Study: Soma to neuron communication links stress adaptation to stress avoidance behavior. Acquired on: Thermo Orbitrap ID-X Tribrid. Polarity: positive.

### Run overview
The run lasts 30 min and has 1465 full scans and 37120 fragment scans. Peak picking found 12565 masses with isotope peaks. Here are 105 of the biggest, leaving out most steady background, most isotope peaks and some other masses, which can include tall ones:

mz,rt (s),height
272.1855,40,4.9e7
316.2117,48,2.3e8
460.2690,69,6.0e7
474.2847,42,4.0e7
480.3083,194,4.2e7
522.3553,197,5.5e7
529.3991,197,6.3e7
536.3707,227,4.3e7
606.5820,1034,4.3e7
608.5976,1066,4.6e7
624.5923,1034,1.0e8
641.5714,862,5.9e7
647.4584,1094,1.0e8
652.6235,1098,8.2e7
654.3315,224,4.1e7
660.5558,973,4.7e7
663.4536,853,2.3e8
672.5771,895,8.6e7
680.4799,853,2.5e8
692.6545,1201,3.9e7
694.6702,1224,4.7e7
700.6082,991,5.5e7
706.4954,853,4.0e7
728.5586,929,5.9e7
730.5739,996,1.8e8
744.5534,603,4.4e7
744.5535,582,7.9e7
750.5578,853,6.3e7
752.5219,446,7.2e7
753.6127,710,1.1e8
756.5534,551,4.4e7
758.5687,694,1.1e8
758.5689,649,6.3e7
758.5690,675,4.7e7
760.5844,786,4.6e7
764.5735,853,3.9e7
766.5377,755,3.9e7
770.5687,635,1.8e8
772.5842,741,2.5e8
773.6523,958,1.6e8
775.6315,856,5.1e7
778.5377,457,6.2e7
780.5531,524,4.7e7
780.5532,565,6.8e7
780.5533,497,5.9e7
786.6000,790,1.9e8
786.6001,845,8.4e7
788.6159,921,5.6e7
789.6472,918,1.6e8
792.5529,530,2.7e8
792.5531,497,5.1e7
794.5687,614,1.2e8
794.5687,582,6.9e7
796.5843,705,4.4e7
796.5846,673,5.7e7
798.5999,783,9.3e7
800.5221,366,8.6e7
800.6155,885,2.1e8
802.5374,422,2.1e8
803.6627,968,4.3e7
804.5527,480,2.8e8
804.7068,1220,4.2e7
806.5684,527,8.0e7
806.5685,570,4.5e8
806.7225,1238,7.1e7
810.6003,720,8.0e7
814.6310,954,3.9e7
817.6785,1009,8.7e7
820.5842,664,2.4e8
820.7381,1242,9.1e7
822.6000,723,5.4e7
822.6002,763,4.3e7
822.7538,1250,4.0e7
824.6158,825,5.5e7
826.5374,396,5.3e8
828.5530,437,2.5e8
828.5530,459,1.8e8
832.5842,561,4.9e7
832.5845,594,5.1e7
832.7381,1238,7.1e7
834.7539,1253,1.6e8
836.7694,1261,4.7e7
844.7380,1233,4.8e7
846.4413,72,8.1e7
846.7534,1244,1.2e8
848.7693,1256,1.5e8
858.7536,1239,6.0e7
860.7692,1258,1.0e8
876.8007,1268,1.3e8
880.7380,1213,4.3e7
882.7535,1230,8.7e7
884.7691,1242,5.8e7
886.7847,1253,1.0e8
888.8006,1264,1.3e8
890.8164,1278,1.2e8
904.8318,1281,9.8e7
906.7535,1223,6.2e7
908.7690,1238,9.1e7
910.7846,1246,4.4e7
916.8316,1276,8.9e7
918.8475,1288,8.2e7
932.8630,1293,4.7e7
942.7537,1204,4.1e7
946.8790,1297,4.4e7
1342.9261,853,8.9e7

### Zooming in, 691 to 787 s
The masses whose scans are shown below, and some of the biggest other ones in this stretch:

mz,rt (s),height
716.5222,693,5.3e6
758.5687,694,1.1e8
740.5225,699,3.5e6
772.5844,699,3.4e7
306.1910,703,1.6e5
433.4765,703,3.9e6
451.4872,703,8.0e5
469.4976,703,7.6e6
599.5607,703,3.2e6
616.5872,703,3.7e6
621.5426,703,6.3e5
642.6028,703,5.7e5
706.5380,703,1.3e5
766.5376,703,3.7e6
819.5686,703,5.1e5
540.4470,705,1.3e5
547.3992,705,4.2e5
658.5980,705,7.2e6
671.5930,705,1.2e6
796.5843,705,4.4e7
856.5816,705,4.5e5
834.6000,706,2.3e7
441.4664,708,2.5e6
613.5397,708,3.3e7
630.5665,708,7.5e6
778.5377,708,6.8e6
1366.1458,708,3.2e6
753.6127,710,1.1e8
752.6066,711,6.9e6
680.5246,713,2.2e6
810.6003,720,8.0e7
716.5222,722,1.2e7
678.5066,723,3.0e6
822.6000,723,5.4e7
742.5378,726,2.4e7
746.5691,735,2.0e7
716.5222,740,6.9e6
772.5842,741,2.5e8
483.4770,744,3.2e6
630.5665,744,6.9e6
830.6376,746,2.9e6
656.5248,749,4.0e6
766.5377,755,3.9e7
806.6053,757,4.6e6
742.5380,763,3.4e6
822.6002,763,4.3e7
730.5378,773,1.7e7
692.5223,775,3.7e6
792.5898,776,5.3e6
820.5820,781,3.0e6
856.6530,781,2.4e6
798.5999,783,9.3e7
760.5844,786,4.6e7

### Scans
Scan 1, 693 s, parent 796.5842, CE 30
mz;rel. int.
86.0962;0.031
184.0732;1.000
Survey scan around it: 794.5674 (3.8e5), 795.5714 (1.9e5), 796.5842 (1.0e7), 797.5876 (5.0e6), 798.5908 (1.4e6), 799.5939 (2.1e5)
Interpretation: Best ion formula, uncertain: C45H83NO8P+.
Annotated peaks: 184.0732 = C5H15NO4P+

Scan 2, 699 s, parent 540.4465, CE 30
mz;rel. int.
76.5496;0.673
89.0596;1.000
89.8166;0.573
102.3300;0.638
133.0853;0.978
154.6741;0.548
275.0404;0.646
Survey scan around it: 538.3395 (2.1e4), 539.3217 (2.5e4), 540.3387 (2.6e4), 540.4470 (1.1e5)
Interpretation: Tentatively CCCCCCCCCCCCCCOCCOCCOCCOCCOCCOCCOCCO or a related isomer (C28H58O8, [M+NH4]+).

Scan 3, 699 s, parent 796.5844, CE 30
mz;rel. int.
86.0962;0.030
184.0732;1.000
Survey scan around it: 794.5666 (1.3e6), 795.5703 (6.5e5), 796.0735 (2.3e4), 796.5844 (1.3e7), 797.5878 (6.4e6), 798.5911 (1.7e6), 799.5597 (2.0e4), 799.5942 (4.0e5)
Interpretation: Best ion formula, uncertain: C45H83NO8P+.
Annotated peaks: 184.0732 = C5H15NO4P+

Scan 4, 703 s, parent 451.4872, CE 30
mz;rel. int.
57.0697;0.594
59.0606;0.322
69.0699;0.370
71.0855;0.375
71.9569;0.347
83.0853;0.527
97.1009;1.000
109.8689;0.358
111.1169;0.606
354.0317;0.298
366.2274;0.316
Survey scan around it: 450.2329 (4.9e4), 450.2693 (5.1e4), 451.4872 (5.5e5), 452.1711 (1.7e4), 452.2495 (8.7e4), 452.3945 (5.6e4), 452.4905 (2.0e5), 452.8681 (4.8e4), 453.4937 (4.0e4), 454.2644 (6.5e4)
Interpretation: Likely formula C31H62O ([M+H]+, ion C31H63O+).
Annotated peaks: 111.1169 = C8H15+; 97.1009 = C7H13+; 83.0853 = C6H11+; 71.0855 = C5H11+; 69.0699 = C5H9+; 57.0697 = C4H9+
Chance of each structure for C31H62O [M+H]+: hentriacontan-6-one, CCCCCCCCCCCCCCCCCCCCCCCCCC(=O)CCCCC (6%); hentriacontan-8-one, CCCCCCCCCCCCCCCCCCCCCCCC(=O)CCCCCCC (5%); not listed (89%)

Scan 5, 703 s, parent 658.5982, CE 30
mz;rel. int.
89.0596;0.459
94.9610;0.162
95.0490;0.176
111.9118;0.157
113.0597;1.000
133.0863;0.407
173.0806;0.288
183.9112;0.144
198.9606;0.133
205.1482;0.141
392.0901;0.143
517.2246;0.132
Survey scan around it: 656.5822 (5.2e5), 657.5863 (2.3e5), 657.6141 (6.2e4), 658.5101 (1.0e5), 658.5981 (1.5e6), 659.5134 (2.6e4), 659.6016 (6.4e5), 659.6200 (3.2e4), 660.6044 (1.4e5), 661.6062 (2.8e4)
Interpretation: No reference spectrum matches. No confident formula. Fragments with one fitting formula: 173.0806 C8H13O4+, 113.0597 C6H9O2+, 95.0490 C6H7O+, 89.0596 C4H9O2+. Commonly read as 89.0596 (polyethylene glycol unit), though other structures fit.

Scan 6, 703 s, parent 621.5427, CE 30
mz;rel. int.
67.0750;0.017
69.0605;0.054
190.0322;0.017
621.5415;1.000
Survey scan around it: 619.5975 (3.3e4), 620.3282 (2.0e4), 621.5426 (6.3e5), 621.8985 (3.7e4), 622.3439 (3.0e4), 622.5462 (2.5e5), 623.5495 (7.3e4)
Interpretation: Best ion formula, uncertain: C37H74NaO5+. This ion alone may not settle the call.

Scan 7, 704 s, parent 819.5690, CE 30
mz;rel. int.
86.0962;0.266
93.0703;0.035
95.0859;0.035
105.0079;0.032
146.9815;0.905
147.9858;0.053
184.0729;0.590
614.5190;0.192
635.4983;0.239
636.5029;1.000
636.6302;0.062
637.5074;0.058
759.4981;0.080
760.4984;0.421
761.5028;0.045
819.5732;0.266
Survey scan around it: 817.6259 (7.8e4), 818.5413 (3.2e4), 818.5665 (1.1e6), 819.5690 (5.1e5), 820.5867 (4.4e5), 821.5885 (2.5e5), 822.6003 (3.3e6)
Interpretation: Best ion formula, uncertain: C45H82NNaO8P+.

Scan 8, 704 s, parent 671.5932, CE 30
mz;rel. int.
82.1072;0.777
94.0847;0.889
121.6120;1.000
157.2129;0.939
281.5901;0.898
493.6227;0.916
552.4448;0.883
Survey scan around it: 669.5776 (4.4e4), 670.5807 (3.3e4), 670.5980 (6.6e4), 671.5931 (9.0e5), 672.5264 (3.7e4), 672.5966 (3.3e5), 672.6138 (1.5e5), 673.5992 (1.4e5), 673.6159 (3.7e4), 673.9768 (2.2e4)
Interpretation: Best ion formula, uncertain: C39H79N2O6+. This ion alone may not settle the call. Some main peaks are unassigned, so the spectrum may be mixed.

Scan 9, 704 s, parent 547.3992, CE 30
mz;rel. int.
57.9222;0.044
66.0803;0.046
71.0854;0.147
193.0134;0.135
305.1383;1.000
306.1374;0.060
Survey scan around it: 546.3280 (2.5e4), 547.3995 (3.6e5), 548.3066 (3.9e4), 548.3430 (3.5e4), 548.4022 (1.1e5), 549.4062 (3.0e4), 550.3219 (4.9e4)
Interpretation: Likely formula C33H54O6 ([M+H]+, ion C33H55O6+). Class: Benzene and substituted derivatives.
Annotated peaks: 305.1383 = C17H21O5+; 193.0134 = C9H5O5+; 71.0854 = C5H11+

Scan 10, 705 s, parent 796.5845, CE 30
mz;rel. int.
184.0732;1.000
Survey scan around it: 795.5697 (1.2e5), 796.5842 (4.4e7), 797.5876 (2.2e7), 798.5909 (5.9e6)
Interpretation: Best ion formula, uncertain: C45H83NO8P+.
Annotated peaks: 184.0732 = C5H15NO4P+

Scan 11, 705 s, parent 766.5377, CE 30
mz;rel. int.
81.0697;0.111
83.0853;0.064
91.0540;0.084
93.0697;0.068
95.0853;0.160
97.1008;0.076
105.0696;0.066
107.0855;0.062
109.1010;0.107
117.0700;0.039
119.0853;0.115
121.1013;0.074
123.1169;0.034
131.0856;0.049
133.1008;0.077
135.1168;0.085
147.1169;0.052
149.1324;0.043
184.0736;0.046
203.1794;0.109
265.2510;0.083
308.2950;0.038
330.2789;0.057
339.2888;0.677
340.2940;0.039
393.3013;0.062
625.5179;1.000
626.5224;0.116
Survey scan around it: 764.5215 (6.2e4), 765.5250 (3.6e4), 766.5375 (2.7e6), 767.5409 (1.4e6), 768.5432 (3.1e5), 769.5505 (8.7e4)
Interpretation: Fragments are those of a phosphatidylethanolamine. Mass fits PE 38:5, C43H76NO8P, as [M+H]+.
Annotated peaks: 625.5179 = C41H69O4+ loss of C2H8NO4P; 339.2888 = C21H39O3+; 330.2789 = C22H36NO+; 265.2510 = C18H33O+; 203.1794 = C15H23+; 149.1324 = C11H17+; 147.1169 = C11H15+; 135.1168 = C10H15+; 133.1008 = C10H13+; 131.0856 = C10H11+; 121.1013 = C9H13+; 119.0853 = C9H11+; 109.1010 = C8H13+; 107.0855 = C8H11+; 105.0696 = C8H9+; 97.1008 = C7H13+; 95.0853 = C7H11+; 93.0697 = C7H9+; 91.0540 = C7H7+; 83.0853 = C6H11+; 81.0697 = C6H9+

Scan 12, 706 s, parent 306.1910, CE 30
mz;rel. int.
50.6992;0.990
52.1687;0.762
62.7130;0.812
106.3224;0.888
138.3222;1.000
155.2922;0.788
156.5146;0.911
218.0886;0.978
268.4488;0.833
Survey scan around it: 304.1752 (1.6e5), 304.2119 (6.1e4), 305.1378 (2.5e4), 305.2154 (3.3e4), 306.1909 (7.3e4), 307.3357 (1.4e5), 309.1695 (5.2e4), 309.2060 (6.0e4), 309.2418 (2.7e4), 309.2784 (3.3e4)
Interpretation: Best ion formula, uncertain: C14H28NO6+. This scan alone may not settle the call. Some main peaks are unassigned, so the spectrum may be mixed.

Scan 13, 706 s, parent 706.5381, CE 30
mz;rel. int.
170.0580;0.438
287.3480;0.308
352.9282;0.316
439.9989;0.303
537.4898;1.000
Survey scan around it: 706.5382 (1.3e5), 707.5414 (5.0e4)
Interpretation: Ion formula C38H77NO8P+; adduct and structure open. Class: Glycerophospholipids.
Annotated peaks: 537.4898 = C37H63NO+•; 170.0580 = C4H13NO4P+

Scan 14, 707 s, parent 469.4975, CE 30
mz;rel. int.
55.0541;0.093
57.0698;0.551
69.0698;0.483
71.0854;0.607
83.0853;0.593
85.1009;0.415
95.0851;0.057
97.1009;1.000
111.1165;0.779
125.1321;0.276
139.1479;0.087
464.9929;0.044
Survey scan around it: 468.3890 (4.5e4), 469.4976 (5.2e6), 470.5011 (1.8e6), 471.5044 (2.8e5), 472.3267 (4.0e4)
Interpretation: Likely formula C31H64O2 ([M+H]+, ion C31H65O2+).
Annotated peaks: 139.1479 = C10H19+; 125.1321 = C9H17+; 111.1165 = C8H15+; 97.1009 = C7H13+; 95.0851 = C7H11+; 85.1009 = C6H13+; 83.0853 = C6H11+; 71.0854 = C5H11+; 69.0698 = C5H9+; 57.0698 = C4H9+; 55.0541 = C4H7+
Chance of each structure for C31H64O2 [M+H]+: hentriacontane-1,16-diol, CCCCCCCCCCCCCCCC(O)CCCCCCCCCCCCCCCO (8%); OCCCCCCCCCCCCCCCCCCCCCCCCCCCCCCCO (in silico) (7%); not listed (85%)

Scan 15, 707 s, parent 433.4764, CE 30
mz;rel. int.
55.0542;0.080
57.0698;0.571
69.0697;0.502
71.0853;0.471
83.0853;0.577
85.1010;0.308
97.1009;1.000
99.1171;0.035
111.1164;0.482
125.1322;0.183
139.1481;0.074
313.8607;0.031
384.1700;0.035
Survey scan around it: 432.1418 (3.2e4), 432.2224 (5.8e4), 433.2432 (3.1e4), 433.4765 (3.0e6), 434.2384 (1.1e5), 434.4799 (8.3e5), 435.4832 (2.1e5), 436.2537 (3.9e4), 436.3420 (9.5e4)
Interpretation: Comes out with scan 14, and together they fit one molecule, C31H64O2, as [M+H]+ there and [M+H-2H2O]+ here. That would make the ion C31H61+.
Annotated peaks: 139.1481 = C10H19+; 125.1322 = C9H17+; 111.1164 = C8H15+; 97.1009 = C7H13+; 85.1010 = C6H13+; 83.0853 = C6H11+; 71.0853 = C5H11+; 69.0697 = C5H9+; 57.0698 = C4H9+; 55.0542 = C4H7+

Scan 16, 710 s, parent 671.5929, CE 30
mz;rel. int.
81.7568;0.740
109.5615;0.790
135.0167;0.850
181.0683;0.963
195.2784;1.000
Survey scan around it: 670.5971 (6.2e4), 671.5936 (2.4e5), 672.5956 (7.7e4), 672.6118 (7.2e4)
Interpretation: Best ion formula, uncertain: C39H79N2O6+. This ion alone may not settle the call. Some main peaks are unassigned, so the spectrum may be mixed.

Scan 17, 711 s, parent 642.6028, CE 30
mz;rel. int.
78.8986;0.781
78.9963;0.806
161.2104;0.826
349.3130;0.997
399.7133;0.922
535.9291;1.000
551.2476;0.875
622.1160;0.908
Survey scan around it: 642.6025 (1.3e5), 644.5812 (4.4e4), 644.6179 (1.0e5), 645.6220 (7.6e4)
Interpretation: Best ion formula, uncertain: C39H80NO5+. Some main peaks are unassigned, so the spectrum may be mixed.

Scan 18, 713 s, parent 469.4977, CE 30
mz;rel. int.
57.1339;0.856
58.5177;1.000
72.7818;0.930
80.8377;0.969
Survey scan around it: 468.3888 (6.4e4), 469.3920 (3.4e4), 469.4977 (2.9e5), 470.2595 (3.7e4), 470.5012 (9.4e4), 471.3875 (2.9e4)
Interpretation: Best ion formula, uncertain: C31H65O2+. This scan alone may not settle the call. Some main peaks are unassigned, so the spectrum may be mixed.

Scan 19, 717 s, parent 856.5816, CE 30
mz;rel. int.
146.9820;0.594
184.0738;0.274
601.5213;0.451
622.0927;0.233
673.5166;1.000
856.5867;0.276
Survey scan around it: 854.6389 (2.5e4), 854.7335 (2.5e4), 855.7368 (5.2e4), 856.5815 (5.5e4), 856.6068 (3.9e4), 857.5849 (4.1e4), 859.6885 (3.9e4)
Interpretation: Likely the lipid PC 40:6 (C48H84NO8P, [M+Na]+). This ion alone may not settle the call.
Annotated peaks: 856.5867 = C48H84NNaO8P+ precursor; 601.5213 = C42H67NO+•; 146.9820 = C2H5NaO4P+

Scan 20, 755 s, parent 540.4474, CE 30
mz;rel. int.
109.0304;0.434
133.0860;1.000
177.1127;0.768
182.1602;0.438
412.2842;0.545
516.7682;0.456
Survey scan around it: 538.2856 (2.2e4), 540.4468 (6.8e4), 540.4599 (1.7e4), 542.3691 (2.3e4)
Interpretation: Ion formula C28H62NO8+; adduct and structure open. This scan alone may not settle the call. Some main peaks are unassigned, so the spectrum may be mixed.

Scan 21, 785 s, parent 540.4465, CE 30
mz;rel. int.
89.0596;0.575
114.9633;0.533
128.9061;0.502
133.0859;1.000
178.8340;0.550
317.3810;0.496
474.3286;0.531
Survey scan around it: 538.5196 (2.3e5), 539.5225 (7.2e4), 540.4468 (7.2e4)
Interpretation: Best ion formula, uncertain: C28H62NO8+. Some main peaks are unassigned, so the spectrum may be mixed.

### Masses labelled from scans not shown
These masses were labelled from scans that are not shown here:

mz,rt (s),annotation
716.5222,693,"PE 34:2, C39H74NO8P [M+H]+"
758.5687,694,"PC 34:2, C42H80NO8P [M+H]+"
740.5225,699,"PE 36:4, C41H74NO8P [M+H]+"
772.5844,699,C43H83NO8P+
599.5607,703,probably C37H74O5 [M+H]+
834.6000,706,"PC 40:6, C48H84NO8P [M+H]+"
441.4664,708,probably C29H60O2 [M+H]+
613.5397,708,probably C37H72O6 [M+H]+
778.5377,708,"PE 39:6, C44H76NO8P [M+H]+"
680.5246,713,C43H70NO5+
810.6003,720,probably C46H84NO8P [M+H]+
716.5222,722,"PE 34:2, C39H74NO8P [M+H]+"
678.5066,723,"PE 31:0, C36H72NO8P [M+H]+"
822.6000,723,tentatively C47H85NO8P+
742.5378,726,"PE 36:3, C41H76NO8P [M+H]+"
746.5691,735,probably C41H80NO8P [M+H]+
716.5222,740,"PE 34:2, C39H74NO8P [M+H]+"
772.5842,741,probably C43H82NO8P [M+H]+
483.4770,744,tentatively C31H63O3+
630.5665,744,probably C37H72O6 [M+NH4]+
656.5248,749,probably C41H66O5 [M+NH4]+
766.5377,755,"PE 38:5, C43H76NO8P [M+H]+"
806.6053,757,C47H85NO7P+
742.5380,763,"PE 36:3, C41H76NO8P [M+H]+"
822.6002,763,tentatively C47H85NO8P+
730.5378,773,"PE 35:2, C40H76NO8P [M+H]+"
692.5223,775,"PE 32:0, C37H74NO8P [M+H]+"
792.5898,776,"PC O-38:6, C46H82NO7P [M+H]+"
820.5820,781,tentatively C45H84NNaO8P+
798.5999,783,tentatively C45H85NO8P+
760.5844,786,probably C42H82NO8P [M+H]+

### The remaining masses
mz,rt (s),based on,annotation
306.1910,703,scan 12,tentatively C14H28NO6+ (the spectrum may be mixed)
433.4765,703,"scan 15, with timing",probably [M+H-2H2O]+ of the molecule that gives 469.4976 (C31H64O2)
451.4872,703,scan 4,probably C31H62O [M+H]+
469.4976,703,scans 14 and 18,probably C31H64O2 [M+H]+
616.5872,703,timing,probably [M+NH4]+ of the molecule that gives 599.5607 (C37H74O5)
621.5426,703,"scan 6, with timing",probably [M+Na]+ of the molecule that gives 599.5607 (C37H74O5)
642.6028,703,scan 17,tentatively C39H80NO5+ (the spectrum may be mixed)
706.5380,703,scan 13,C38H77NO8P+
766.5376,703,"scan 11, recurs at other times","PE 38:5, C43H76NO8P [M+H]+ (perhaps background, or a peak's tail)"
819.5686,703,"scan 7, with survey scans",probably an isotope peak of 818.5665
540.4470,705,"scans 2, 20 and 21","tentatively CCCCCCCCCCCCCCOCCOCCOCCOCCOCCOCCOCCO or an isomer, C28H58O8 [M+NH4]+, usually a lab contaminant"
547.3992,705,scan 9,probably C33H54O6 [M+H]+
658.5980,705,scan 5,not assigned
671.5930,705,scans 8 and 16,tentatively C39H79N2O6+ (the spectrum may be mixed)
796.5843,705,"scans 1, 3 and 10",tentatively C45H83NO8P+
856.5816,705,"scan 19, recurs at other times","likely PC 40:6, C48H84NO8P [M+Na]+ (perhaps background, or a peak's tail)"
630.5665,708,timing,probably [M+NH4]+ of the molecule that gives 613.5397 (C37H72O6)
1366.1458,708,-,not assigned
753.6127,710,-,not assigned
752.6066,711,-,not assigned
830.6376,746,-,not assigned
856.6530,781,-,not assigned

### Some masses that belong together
- At 703 s, 2 masses probably come from one molecule, C31H64O2: 469.4976 [M+H]+ and 433.4765 [M+H-2H2O]+.
- At 703 s, 3 masses probably come from one molecule, C37H74O5: 599.5607 [M+H]+, 621.5426 [M+Na]+ and 616.5872 [M+NH4]+.
- At 708 s, 2 masses probably come from one molecule, C37H72O6: 613.5397 [M+H]+ and 630.5665 [M+NH4]+.